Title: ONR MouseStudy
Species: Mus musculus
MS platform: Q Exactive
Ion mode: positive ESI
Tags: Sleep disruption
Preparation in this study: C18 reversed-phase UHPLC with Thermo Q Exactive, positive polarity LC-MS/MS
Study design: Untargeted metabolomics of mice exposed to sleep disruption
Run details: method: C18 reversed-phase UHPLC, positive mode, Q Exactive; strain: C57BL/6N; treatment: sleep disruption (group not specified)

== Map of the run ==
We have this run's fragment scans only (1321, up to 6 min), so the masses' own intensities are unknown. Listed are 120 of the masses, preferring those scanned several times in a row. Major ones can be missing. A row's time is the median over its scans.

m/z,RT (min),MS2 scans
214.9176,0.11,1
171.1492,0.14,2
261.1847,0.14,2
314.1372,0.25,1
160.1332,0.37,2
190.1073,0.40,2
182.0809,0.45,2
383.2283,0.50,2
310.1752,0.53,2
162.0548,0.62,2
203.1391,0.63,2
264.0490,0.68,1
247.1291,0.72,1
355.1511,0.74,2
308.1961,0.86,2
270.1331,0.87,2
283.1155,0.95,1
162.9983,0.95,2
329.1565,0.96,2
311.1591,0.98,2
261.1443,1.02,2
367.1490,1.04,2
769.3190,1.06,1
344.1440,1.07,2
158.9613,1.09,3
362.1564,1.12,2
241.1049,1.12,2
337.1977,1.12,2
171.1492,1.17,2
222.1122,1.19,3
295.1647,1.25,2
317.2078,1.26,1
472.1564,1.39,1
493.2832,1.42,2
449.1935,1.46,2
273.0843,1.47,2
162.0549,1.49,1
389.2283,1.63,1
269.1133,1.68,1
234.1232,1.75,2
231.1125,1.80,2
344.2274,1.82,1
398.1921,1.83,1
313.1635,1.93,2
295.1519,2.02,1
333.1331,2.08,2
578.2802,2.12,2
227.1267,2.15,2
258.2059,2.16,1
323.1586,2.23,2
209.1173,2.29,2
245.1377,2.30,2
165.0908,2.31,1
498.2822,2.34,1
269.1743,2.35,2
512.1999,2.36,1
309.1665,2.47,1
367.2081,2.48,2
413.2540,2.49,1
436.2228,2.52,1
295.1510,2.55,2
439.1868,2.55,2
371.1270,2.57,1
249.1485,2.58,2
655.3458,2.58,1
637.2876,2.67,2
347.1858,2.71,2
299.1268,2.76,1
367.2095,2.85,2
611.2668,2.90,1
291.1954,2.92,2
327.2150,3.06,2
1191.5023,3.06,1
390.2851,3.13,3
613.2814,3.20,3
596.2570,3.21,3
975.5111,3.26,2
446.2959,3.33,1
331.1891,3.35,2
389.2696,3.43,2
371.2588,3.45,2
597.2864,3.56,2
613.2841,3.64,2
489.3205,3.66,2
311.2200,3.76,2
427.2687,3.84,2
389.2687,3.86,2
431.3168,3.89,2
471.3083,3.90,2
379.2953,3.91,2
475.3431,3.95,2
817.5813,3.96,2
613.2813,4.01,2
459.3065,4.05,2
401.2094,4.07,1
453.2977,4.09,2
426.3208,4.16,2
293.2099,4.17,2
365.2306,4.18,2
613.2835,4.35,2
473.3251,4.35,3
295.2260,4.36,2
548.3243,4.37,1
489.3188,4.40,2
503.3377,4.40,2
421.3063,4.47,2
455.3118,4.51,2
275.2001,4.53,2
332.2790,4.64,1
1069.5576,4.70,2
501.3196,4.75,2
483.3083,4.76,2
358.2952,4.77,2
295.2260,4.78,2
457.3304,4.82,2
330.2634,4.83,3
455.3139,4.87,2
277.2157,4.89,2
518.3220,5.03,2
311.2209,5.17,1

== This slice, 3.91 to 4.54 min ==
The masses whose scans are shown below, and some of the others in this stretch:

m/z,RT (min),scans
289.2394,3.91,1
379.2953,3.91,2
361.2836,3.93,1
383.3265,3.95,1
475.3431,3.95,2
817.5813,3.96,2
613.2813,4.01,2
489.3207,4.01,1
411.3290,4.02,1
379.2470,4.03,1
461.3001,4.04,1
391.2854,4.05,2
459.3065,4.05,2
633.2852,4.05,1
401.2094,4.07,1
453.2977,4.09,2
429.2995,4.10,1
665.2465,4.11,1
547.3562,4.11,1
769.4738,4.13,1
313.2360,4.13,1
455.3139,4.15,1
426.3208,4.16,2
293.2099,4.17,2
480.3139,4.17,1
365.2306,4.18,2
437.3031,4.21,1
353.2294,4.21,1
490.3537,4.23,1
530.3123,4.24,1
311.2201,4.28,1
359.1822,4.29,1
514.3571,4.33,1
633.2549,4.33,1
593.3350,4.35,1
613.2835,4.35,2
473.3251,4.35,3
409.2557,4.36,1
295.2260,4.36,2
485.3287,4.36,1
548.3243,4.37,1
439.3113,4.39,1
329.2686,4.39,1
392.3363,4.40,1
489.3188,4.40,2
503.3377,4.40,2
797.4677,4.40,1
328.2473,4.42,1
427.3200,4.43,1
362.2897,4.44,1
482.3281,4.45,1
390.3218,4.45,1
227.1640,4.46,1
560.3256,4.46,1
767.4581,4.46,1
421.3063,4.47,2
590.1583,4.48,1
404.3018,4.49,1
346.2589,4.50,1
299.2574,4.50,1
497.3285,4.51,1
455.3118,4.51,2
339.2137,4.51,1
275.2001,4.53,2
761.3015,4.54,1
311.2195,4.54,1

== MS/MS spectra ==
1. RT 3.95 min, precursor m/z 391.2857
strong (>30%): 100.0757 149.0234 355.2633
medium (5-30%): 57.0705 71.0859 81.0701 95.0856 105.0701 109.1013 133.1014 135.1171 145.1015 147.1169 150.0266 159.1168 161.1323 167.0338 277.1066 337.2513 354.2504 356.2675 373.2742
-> Tentative composition C24H39O4+. Likely class: Steroids and steroid derivatives.
Peak formulas, by exact mass:
  373.2742: C24H37O3+ loss of H2O
  355.2633: C24H35O2+ loss of 2 H2O
  337.2513: C24H33O+ loss of 3 H2O
  167.0338: C8H7O4+
  161.1323: C12H17+
  159.1168: C12H15+
  149.0234: C8H5O3+
  147.1169: C11H15+
  145.1015: C11H13+
  135.1171: C10H15+
  109.1013: C8H13+
  105.0701: C8H9+
  95.0856: C7H11+
  81.0701: C6H9+
  71.0859: C5H11+
  57.0705: C4H9+

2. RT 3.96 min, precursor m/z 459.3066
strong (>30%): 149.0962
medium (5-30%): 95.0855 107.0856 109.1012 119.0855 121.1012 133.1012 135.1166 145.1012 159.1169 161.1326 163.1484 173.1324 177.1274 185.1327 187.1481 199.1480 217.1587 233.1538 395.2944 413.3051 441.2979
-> Tentative composition C28H43O5+. This scan alone may not settle the call.
Peak formulas, by exact mass:
  441.2979: C28H41O4+ loss of H2O
  413.3051: C27H41O3+ loss of CH2O2
  395.2944: C27H39O2+ loss of CH2O2 + H2O
  233.1538: C15H21O2+
  217.1587: C15H21O+
  199.1480: C15H19+
  187.1481: C14H19+
  185.1327: C14H17+
  177.1274: C12H17O+
  173.1324: C13H17+
  163.1484: C12H19+
  161.1326: C12H17+
  159.1169: C12H15+
  149.0962: C10H13O+
  145.1012: C11H13+
  135.1166: C10H15+
  119.0855: C9H11+
  109.1012: C8H13+
  107.0856: C8H11+
  95.0855: C7H11+

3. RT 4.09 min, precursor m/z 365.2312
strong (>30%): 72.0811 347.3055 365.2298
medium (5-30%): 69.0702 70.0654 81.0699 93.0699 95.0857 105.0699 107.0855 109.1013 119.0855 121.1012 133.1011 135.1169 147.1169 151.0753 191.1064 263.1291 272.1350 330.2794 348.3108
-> Fragments with one fitting formula: 147.1169 C11H15+, 135.1169 C10H15+, 119.0855 C9H11+, 109.1013 C8H13+, 107.0855 C8H11+, 105.0699 C8H9+, 95.0857 C7H11+, 93.0699 C7H9+, 81.0699 C6H9+, 72.0811 C4H10N+, 70.0654 C4H8N+, 69.0702 C5H9+. Often a marker: 70.0654 (proline immonium); isomers are possible. No formula scored well. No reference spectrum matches.

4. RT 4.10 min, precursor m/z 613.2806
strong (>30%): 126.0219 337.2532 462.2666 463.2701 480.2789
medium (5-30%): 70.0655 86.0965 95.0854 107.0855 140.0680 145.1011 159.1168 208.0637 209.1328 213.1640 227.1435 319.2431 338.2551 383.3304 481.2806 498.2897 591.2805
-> Tentatively 3-Sulfocholyltaurine, CC(CCC(=O)NCCS(=O)(=O)O)C1CCC2C3C(O)CC4CC(OS(=O)(=O)O)CCC4(C)C3CC(O)C12C or a related isomer (C26H45NO10S2, [M+NH4]+).
Structure candidates for C26H45NO10S2 [M+NH4]+, most likely first:
  3-Sulfocholyltaurine, CC(CCC(=O)NCCS(=O)(=O)O)C1CCC2C3C(O)CC4CC(OS(=O)(=O)O)CCC4(C)C3CC(O)C12C 0.28
  CC(CCC(=O)NCCS(=O)(=O)O)C1CCC2C3C(OS(=O)(=O)O)CC4CC(O)CCC4(C)C3CC(O)C12C 0.14
  CC(CCC(=O)NCCS(=O)(=O)O)C1CCC2C3C(O)CC4CC(O)CCC4(C)C3CC(OS(=O)(=O)O)C12C (in silico) 0.03
  not listed 0.55
Peak formulas, by exact mass:
  498.2897: C23H48NO6S2+ loss of C3HNO4
  462.2666: C22H40NO9+ loss of C4H9NOS2
  227.1435: C16H19O+
  213.1640: C16H21+
  208.0637: C7H14NO4S+
  159.1168: C12H15+
  145.1011: C11H13+
  126.0219: C2H8NO3S+
  107.0855: C8H11+
  95.0854: C7H11+
  86.0965: C5H12N+
  70.0655: C4H8N+

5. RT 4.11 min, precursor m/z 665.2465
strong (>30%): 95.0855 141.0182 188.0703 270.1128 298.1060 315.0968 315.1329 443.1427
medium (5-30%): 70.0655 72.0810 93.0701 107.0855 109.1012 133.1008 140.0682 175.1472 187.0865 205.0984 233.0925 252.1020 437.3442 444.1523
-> Fragments with one fitting formula: 109.1012 C8H13+, 107.0855 C8H11+, 95.0855 C7H11+, 93.0701 C7H9+, 72.0810 C4H10N+, 70.0655 C4H8N+. No formula scored well. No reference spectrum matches.

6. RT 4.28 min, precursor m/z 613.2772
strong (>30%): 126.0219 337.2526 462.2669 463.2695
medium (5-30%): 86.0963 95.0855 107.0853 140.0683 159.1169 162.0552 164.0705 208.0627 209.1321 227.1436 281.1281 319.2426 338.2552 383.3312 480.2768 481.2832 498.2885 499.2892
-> Tentatively 3-Sulfocholyltaurine, CC(CCC(=O)NCCS(=O)(=O)O)C1CCC2C3C(O)CC4CC(OS(=O)(=O)O)CCC4(C)C3CC(O)C12C or a related isomer (C26H45NO10S2, [M+NH4]+). Likely class: Steroids and steroid derivatives.
Structure candidates for C26H45NO10S2 [M+NH4]+, most likely first:
  3-Sulfocholyltaurine, CC(CCC(=O)NCCS(=O)(=O)O)C1CCC2C3C(O)CC4CC(OS(=O)(=O)O)CCC4(C)C3CC(O)C12C 0.28
  CC(CCC(=O)NCCS(=O)(=O)O)C1CCC2C3C(OS(=O)(=O)O)CC4CC(O)CCC4(C)C3CC(O)C12C 0.14
  CC(CCC(=O)NCCS(=O)(=O)O)C1CCC2C3C(O)CC4CC(O)CCC4(C)C3CC(OS(=O)(=O)O)C12C (in silico) 0.03
  not listed 0.55
Peak formulas, by exact mass:
  498.2885: C23H48NO6S2+ loss of C3HNO4
  481.2832: C23H45O8S+ loss of C3H4N2O2S
  462.2669: C22H40NO9+ loss of C4H9NOS2
  281.1281: C17H17N2O2+
  227.1436: C16H19O+
  208.0627: C7H14NO4S+
  164.0705: C9H10NO2+
  162.0552: C9H8NO2+
  159.1169: C12H15+
  126.0219: C2H8NO3S+
  107.0853: C8H11+
  95.0855: C7H11+
  86.0963: C5H12N+

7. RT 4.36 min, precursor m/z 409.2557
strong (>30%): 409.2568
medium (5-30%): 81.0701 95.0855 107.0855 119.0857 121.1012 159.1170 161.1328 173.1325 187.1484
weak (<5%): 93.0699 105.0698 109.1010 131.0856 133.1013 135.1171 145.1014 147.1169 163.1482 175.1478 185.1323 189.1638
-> C21H38NaO6+; most likely C21H38O6 as [M+Na]+. No structure assigned. Another ion of the same compound would help confirm this.
Peak formulas, by exact mass:
  409.2568: precursor
  189.1638: C14H21+
  187.1484: C14H19+
  185.1323: C14H17+
  175.1478: C13H19+
  173.1325: C13H17+
  163.1482: C12H19+
  161.1328: C12H17+
  159.1170: C12H15+
  147.1169: C11H15+
  145.1014: C11H13+
  135.1171: C10H15+
  131.0856: C10H11+
  119.0857: C9H11+
  109.1010: C8H13+
  107.0855: C8H11+
  105.0698: C8H9+
  95.0855: C7H11+
  93.0699: C7H9+
  81.0701: C6H9+

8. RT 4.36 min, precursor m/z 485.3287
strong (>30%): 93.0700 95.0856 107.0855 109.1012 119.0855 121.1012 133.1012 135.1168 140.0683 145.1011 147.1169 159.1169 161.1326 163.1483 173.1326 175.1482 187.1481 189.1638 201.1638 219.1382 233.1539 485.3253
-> C30H45O5+; most likely C30H44O5 as [M+H]+. No structure assigned. Likely class: Prenol lipids.
Peak formulas, by exact mass:
  485.3253: precursor
  233.1539: C15H21O2+
  219.1382: C14H19O2+
  201.1638: C15H21+
  189.1638: C14H21+
  187.1481: C14H19+
  175.1482: C13H19+
  173.1326: C13H17+
  163.1483: C12H19+
  161.1326: C12H17+
  159.1169: C12H15+
  147.1169: C11H15+
  145.1011: C11H13+
  135.1168: C10H15+
  119.0855: C9H11+
  109.1012: C8H13+
  107.0855: C8H11+
  95.0856: C7H11+
  93.0700: C7H9+

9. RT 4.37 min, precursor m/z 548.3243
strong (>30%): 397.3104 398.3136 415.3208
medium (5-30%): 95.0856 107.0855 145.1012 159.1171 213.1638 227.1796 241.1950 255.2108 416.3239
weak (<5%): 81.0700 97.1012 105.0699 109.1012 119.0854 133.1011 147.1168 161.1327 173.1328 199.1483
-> C27H50NO8S+; most likely C27H46O8S as [M+NH4]+. No structure assigned.

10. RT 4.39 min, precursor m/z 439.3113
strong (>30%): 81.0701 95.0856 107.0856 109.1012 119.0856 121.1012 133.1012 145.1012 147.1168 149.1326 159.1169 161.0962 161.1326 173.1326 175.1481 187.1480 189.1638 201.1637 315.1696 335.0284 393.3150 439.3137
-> Fragments with one fitting formula: 173.1326 C13H17+, 161.1326 C12H17+, 159.1169 C12H15+, 149.1326 C11H17+, 147.1168 C11H15+, 145.1012 C11H13+, 119.0856 C9H11+, 109.1012 C8H13+, 107.0856 C8H11+, 95.0856 C7H11+, 81.0701 C6H9+. No formula scored well. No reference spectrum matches.

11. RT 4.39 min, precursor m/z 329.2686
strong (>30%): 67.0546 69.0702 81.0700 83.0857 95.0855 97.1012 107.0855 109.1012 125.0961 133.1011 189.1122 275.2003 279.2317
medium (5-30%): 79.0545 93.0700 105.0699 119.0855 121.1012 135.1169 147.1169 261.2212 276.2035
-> C19H37O4+; most likely C19H36O4 as [M+H]+. No structure assigned.
Peak formulas, by exact mass:
  279.2317: C18H31O2+
  261.2212: C18H29O+
  189.1122: C9H17O4+ loss of C10H20
  147.1169: C11H15+
  135.1169: C10H15+
  125.0961: C8H13O+
  119.0855: C9H11+
  109.1012: C8H13+
  107.0855: C8H11+
  105.0699: C8H9+
  97.1012: C7H13+
  95.0855: C7H11+
  93.0700: C7H9+
  83.0857: C6H11+
  81.0700: C6H9+
  79.0545: C6H7+
  69.0702: C5H9+
  67.0546: C5H7+

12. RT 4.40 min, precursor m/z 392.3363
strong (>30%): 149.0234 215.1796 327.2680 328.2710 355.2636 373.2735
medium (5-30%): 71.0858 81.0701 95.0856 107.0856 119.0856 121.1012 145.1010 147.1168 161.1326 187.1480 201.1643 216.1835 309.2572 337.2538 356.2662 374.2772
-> Fragments with one fitting formula: 161.1326 C12H17+, 147.1168 C11H15+, 145.1010 C11H13+, 119.0856 C9H11+, 107.0856 C8H11+, 95.0856 C7H11+, 81.0701 C6H9+, 71.0858 C5H11+. No formula scored well. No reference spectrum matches.

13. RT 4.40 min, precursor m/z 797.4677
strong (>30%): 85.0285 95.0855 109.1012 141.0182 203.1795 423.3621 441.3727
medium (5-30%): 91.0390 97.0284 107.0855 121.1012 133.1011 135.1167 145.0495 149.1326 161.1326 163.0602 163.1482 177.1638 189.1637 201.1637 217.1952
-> Tentatively Soyasaponin III, CC1(C)CC(O)C2(C)CCC3(C)C(=CCC4C5(C)CCC(OC6OC(C(=O)O)C(O)C(O)C6OC6OC(CO)C(O)C(O)C6O)C(C)(CO)C5CCC43C)C2C1 or a related isomer (C42H68O14, [M+H]+).
Structure candidates for C42H68O14 [M+H]+, most likely first:
  Soyasaponin III, CC1(C)CC(O)C2(C)CCC3(C)C(=CCC4C5(C)CCC(OC6OC(C(=O)O)C(O)C(O)C6OC6OC(CO)C(O)C(O)C6O)C(C)(CO)C5CCC43C)C2C1 0.29
  not listed 0.71
Peak formulas, by exact mass:
  441.3727: C30H49O2+
  423.3621: C30H47O+
  217.1952: C16H25+
  203.1795: C15H23+
  201.1637: C15H21+
  189.1637: C14H21+
  177.1638: C13H21+
  163.1482: C12H19+
  163.0602: C6H11O5+
  161.1326: C12H17+
  149.1326: C11H17+
  145.0495: C6H9O4+
  141.0182: C6H5O4+
  135.1167: C10H15+
  109.1012: C8H13+
  107.0855: C8H11+
  97.0284: C5H5O2+
  95.0855: C7H11+
  91.0390: C3H7O3+
  85.0285: C4H5O2+

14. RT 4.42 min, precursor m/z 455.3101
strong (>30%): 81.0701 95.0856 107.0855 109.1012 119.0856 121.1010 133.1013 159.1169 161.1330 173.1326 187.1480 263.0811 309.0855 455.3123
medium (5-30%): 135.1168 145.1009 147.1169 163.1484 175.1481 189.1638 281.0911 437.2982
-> Tentative composition C27H44NaO4+. Another ion of the same compound would help confirm this.
Peak formulas, by exact mass:
  455.3123: precursor
  189.1638: C14H21+
  187.1480: C14H19+
  175.1481: C13H19+
  173.1326: C13H17+
  163.1484: C12H19+
  161.1330: C12H17+
  159.1169: C12H15+
  147.1169: C11H15+
  145.1009: C11H13+
  135.1168: C10H15+
  119.0856: C9H11+
  109.1012: C8H13+
  107.0855: C8H11+
  95.0856: C7H11+
  81.0701: C6H9+

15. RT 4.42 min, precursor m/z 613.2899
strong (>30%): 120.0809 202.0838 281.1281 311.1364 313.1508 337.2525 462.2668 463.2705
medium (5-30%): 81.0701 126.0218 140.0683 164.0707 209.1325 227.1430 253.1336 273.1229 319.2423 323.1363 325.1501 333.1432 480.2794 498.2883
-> Fragments with one fitting formula: 120.0809 C8H10N+, 81.0701 C6H9+. Often a marker: 120.0809 (phenylalanine immonium); isomers are possible. No formula scored well. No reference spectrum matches.

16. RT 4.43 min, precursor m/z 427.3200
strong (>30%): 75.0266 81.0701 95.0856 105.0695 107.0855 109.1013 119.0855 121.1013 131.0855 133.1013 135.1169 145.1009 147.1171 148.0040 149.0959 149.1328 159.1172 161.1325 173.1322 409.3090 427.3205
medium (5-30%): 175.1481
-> Precursor loses H2O to 409.3090. Fragments with one fitting formula: 173.1322 C13H17+, 161.1325 C12H17+, 159.1172 C12H15+, 149.1328 C11H17+, 147.1171 C11H15+, 145.1009 C11H13+, 135.1169 C10H15+, 131.0855 C10H11+, 119.0855 C9H11+, 109.1013 C8H13+, 107.0855 C8H11+, 105.0695 C8H9+, 95.0856 C7H11+, 81.0701 C6H9+. No formula scored well. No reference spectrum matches.

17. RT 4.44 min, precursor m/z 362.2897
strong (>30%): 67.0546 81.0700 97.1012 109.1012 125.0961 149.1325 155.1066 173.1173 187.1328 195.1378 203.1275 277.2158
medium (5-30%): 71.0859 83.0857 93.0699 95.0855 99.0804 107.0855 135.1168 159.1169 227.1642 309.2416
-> C19H40NO5+; most likely C19H36O5 as [M+NH4]+. No structure assigned.
Peak formulas, by exact mass:
  309.2416: C19H33O3+ loss of 2 H2O + NH3
  277.2158: C18H29O2+
  203.1275: C10H19O4+ loss of C9H21NO
  195.1378: C12H19O2+
  187.1328: C10H19O3+ loss of C9H21NO2
  173.1173: C9H17O3+ loss of C10H23NO2
  159.1169: C12H15+
  155.1066: C9H15O2+
  149.1325: C11H17+
  135.1168: C10H15+
  125.0961: C8H13O+
  109.1012: C8H13+
  107.0855: C8H11+
  99.0804: C6H11O+
  97.1012: C7H13+
  95.0855: C7H11+
  93.0699: C7H9+
  83.0857: C6H11+
  81.0700: C6H9+
  71.0859: C5H11+
  67.0546: C5H7+

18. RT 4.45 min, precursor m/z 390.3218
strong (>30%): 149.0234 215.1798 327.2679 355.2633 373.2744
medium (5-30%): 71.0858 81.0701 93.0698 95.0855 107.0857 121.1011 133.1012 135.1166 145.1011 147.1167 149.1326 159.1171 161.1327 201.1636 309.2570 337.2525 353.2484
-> The ion is C21H44NO5+. This scan alone may not settle the call.

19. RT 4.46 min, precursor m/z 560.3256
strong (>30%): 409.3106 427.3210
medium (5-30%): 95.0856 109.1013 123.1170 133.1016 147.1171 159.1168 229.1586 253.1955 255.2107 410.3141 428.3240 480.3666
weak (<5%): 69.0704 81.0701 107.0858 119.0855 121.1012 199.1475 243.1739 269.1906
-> Tentative composition C28H50NO8S+.

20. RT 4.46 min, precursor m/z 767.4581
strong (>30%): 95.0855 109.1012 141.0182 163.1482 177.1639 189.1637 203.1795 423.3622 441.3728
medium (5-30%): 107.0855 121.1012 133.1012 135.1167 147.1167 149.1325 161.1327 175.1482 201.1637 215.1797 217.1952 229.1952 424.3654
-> [M+H]+ of C41H66O13; probably Soyasaponin IV, CC1(C)CC(O)C2(C)CCC3(C)C(=CCC4C5(C)CCC(OC6OC(C(=O)O)C(O)C(O)C6OC6OCC(O)C(O)C6O)C(C)(CO)C5CCC43C)C2C1 or a near isomer.
Structure candidates for C41H66O13 [M+H]+, most likely first:
  Soyasaponin IV, CC1(C)CC(O)C2(C)CCC3(C)C(=CCC4C5(C)CCC(OC6OC(C(=O)O)C(O)C(O)C6OC6OCC(O)C(O)C6O)C(C)(CO)C5CCC43C)C2C1 0.18
  not listed 0.82
Peak formulas, by exact mass:
  441.3728: C30H49O2+
  423.3622: C30H47O+
  229.1952: C17H25+
  217.1952: C16H25+
  215.1797: C16H23+
  203.1795: C15H23+
  201.1637: C15H21+
  189.1637: C14H21+
  177.1639: C13H21+
  175.1482: C13H19+
  163.1482: C12H19+
  161.1327: C12H17+
  149.1325: C11H17+
  147.1167: C11H15+
  141.0182: C6H5O4+
  135.1167: C10H15+
  109.1012: C8H13+
  107.0855: C8H11+
  95.0855: C7H11+

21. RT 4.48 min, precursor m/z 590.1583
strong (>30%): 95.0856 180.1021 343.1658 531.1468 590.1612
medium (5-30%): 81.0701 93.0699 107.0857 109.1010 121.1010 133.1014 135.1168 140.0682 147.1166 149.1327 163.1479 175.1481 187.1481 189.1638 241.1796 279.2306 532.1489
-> Fragments with one fitting formula: 163.1479 C12H19+, 149.1327 C11H17+, 147.1166 C11H15+, 135.1168 C10H15+, 109.1010 C8H13+, 107.0857 C8H11+, 95.0856 C7H11+, 93.0699 C7H9+, 81.0701 C6H9+. No formula scored well. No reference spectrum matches.

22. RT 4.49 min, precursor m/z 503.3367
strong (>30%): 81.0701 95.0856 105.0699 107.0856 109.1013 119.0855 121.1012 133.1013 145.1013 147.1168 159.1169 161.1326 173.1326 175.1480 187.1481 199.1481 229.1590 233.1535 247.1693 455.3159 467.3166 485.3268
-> C30H46O6, [M+H]+: ilexgeninA or an isomer (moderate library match). CC1CCC2(C(=O)O)CCC3(C)C(=CCC4C5(C)CCC(O)C(C)(C(=O)O)C5CCC43C)C2C1(C)O. Belongs to Prenol lipids.
Peak formulas, by exact mass:
  485.3268: C30H45O5+ loss of H2O
  467.3166: C30H43O4+ loss of 2 H2O
  247.1693: C16H23O2+
  199.1481: C15H19+
  187.1481: C14H19+
  175.1480: C13H19+
  173.1326: C13H17+
  161.1326: C12H17+
  159.1169: C12H15+
  147.1168: C11H15+
  145.1013: C11H13+
  119.0855: C9H11+
  109.1013: C8H13+
  107.0856: C8H11+
  105.0699: C8H9+
  95.0856: C7H11+
  81.0701: C6H9+

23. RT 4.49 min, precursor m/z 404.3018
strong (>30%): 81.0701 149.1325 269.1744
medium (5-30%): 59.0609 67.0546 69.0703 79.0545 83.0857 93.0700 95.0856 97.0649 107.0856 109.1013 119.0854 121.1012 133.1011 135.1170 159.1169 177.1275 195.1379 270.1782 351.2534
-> C21H42NO6+; most likely C21H38O6 as [M+NH4]+. No structure assigned.
Peak formulas, by exact mass:
  351.2534: C21H35O4+ loss of 2 H2O + NH3
  195.1379: C12H19O2+
  177.1275: C12H17O+
  159.1169: C12H15+
  149.1325: C11H17+
  135.1170: C10H15+
  119.0854: C9H11+
  109.1013: C8H13+
  107.0856: C8H11+
  97.0649: C6H9O+
  95.0856: C7H11+
  93.0700: C7H9+
  83.0857: C6H11+
  81.0701: C6H9+
  79.0545: C6H7+
  69.0703: C5H9+
  67.0546: C5H7+

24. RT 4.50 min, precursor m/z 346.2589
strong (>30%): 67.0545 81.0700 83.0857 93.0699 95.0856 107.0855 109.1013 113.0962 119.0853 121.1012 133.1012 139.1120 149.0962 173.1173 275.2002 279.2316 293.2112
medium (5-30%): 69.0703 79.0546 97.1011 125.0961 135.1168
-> Tentatively the lipid FA 18:2;O3 (C18H32O5, [M+NH4]+).
Peak formulas, by exact mass:
  293.2112: C18H29O3+ loss of 2 H2O + NH3
  275.2002: C18H27O2+
  173.1173: C9H17O3+ loss of C9H19NO2
  149.0962: C10H13O+
  139.1120: C9H15O+
  135.1168: C10H15+
  125.0961: C8H13O+
  119.0853: C9H11+
  113.0962: C7H13O+
  109.1013: C8H13+
  107.0855: C8H11+
  97.1011: C7H13+
  95.0856: C7H11+
  93.0699: C7H9+
  83.0857: C6H11+
  81.0700: C6H9+
  79.0546: C6H7+
  69.0703: C5H9+
  67.0545: C5H7+

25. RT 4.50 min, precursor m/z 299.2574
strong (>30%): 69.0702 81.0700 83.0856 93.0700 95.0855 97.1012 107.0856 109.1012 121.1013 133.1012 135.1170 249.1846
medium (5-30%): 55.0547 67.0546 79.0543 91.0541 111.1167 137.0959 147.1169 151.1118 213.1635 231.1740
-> The ion is C18H35O3+.
Peak formulas, by exact mass:
  151.1118: C10H15O+
  147.1169: C11H15+
  137.0959: C9H13O+
  135.1170: C10H15+
  111.1167: C8H15+ loss of C10H20O3
  109.1012: C8H13+ loss of C10H22O3
  107.0856: C8H11+
  97.1012: C7H13+
  95.0855: C7H11+
  93.0700: C7H9+
  91.0541: C7H7+
  83.0856: C6H11+
  81.0700: C6H9+
  79.0543: C6H7+
  69.0702: C5H9+
  67.0546: C5H7+
  55.0547: C4H7+

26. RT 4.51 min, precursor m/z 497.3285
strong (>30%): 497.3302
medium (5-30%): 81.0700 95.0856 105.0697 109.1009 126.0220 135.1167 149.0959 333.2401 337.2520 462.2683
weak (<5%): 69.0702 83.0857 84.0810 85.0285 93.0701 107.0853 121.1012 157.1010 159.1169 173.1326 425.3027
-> Fragments with one fitting formula: 173.1326 C13H17+, 159.1169 C12H15+, 157.1010 C12H13+, 135.1167 C10H15+, 109.1009 C8H13+, 107.0853 C8H11+, 105.0697 C8H9+, 95.0856 C7H11+, 93.0701 C7H9+, 85.0285 C4H5O2+, 84.0810 C5H10N+, 83.0857 C6H11+, 81.0700 C6H9+, 69.0702 C5H9+. Often a marker: 84.0810 (lysine or pipecolate immonium); isomers are possible. No formula scored well. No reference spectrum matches.

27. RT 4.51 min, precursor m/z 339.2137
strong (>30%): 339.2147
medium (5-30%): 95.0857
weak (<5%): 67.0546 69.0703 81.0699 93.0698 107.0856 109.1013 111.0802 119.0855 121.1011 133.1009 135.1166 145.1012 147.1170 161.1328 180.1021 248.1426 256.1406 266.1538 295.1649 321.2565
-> C19H31O5+; most likely C19H30O5 as [M+H]+. No structure assigned. This scan alone may not settle the call.
Peak formulas, by exact mass:
  339.2147: precursor
  161.1328: C12H17+ loss of C7H14O5
  147.1170: C11H15+ loss of C8H16O5
  145.1012: C11H13+ loss of C8H18O5
  135.1166: C10H15+
  119.0855: C9H11+
  111.0802: C7H11O+
  109.1013: C8H13+
  107.0856: C8H11+
  95.0857: C7H11+
  93.0698: C7H9+
  81.0699: C6H9+
  69.0703: C5H9+
  67.0546: C5H7+

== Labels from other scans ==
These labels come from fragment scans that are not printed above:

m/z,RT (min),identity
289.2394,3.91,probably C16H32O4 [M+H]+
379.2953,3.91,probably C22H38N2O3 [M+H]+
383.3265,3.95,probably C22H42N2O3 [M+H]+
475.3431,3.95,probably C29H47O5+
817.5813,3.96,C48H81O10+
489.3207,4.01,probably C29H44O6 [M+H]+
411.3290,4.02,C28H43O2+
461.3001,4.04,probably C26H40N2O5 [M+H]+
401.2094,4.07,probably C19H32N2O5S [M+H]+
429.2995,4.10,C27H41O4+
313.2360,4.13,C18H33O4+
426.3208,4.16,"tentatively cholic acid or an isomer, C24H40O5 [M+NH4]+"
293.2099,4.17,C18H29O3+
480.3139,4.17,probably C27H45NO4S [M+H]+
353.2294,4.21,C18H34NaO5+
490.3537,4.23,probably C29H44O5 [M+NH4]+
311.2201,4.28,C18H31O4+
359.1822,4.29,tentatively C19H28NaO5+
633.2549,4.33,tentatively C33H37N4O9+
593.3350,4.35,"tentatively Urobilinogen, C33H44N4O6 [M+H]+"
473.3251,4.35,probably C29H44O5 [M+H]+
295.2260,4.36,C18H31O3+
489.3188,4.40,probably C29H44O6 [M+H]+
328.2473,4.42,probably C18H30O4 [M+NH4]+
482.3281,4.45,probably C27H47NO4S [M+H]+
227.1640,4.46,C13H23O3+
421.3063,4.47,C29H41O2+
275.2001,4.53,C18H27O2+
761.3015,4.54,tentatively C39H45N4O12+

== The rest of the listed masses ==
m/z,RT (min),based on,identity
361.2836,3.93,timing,probably [M+H-H2O]+ of the molecule that gives 379.2953 (C22H38N2O3)
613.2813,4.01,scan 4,"tentatively 3-Sulfocholyltaurine or an isomer, C26H45NO10S2 [M+NH4]+"
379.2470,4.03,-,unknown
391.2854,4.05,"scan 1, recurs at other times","tentatively C24H39O4+ (perhaps background, or a peak's tail)"
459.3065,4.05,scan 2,tentatively C28H43O5+
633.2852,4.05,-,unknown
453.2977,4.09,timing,probably [M+H-2H2O]+ of the molecule that gives 489.3207 (C29H44O6)
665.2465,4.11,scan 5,unknown
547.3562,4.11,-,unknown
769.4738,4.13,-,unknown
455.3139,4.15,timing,probably [M+H-H2O]+ of the molecule that gives 490.3537 (C29H44O5)
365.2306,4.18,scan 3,unknown
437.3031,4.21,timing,probably [M+H-2H2O]+ of the molecule that gives 490.3537 (C29H44O5)
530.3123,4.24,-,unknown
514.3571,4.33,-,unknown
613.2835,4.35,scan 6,"tentatively 3-Sulfocholyltaurine or an isomer, C26H45NO10S2 [M+NH4]+"
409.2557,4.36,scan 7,probably C21H38O6 [M+Na]+
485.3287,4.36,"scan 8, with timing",probably [M+H-H2O]+ of the molecule that gives 503.3377 (tentatively ilexgeninA or an isomer)
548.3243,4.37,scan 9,probably C27H46O8S [M+NH4]+
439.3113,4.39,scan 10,unknown
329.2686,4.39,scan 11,probably C19H36O4 [M+H]+
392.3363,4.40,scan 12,unknown
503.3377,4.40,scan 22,"tentatively ilexgeninA or an isomer, C30H46O6 [M+H]+"
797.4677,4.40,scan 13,"tentatively Soyasaponin III or an isomer, C42H68O14 [M+H]+"
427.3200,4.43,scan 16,unknown
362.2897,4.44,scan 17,probably C19H36O5 [M+NH4]+
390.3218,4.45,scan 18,probably C21H44NO5+
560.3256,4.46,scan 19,tentatively C28H50NO8S+
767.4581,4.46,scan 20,"likely Soyasaponin IV or an isomer, C41H66O13 [M+H]+"
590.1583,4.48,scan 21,unknown
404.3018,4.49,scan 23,probably C21H38O6 [M+NH4]+
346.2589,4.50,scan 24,"tentatively FA 18:2;O3, C18H32O5 [M+NH4]+"
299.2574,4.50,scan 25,C18H35O3+
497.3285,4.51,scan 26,unknown
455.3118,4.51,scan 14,tentatively C27H44NaO4+
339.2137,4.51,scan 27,probably C19H30O5 [M+H]+
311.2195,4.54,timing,probably [M+H-H2O]+ of the molecule that gives 346.2589 (tentatively FA 18:2;O3)

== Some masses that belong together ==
- At 3.91 min, 2 masses probably come from one molecule, C22H38N2O3: 379.2953 [M+H]+ and 361.2836 [M+H-H2O]+.
- At 4.01 min, 2 masses probably come from one molecule, C29H44O6: 489.3207 [M+H]+ and 453.2977 [M+H-2H2O]+.
- At 4.23 min, 3 masses probably come from one molecule, C29H44O5: 490.3537 [M+NH4]+, 455.3139 [M+H-H2O]+ and 437.3031 [M+H-2H2O]+.
- At 4.40 min, 2 masses probably come from one molecule, tentatively ilexgeninA or an isomer (C30H46O6): 503.3377 [M+H]+ and 485.3287 [M+H-H2O]+.
- At 4.50 min, 2 masses probably come from one molecule, tentatively FA 18:2;O3 (C18H32O5): 346.2589 [M+NH4]+ and 311.2195 [M+H-H2O]+.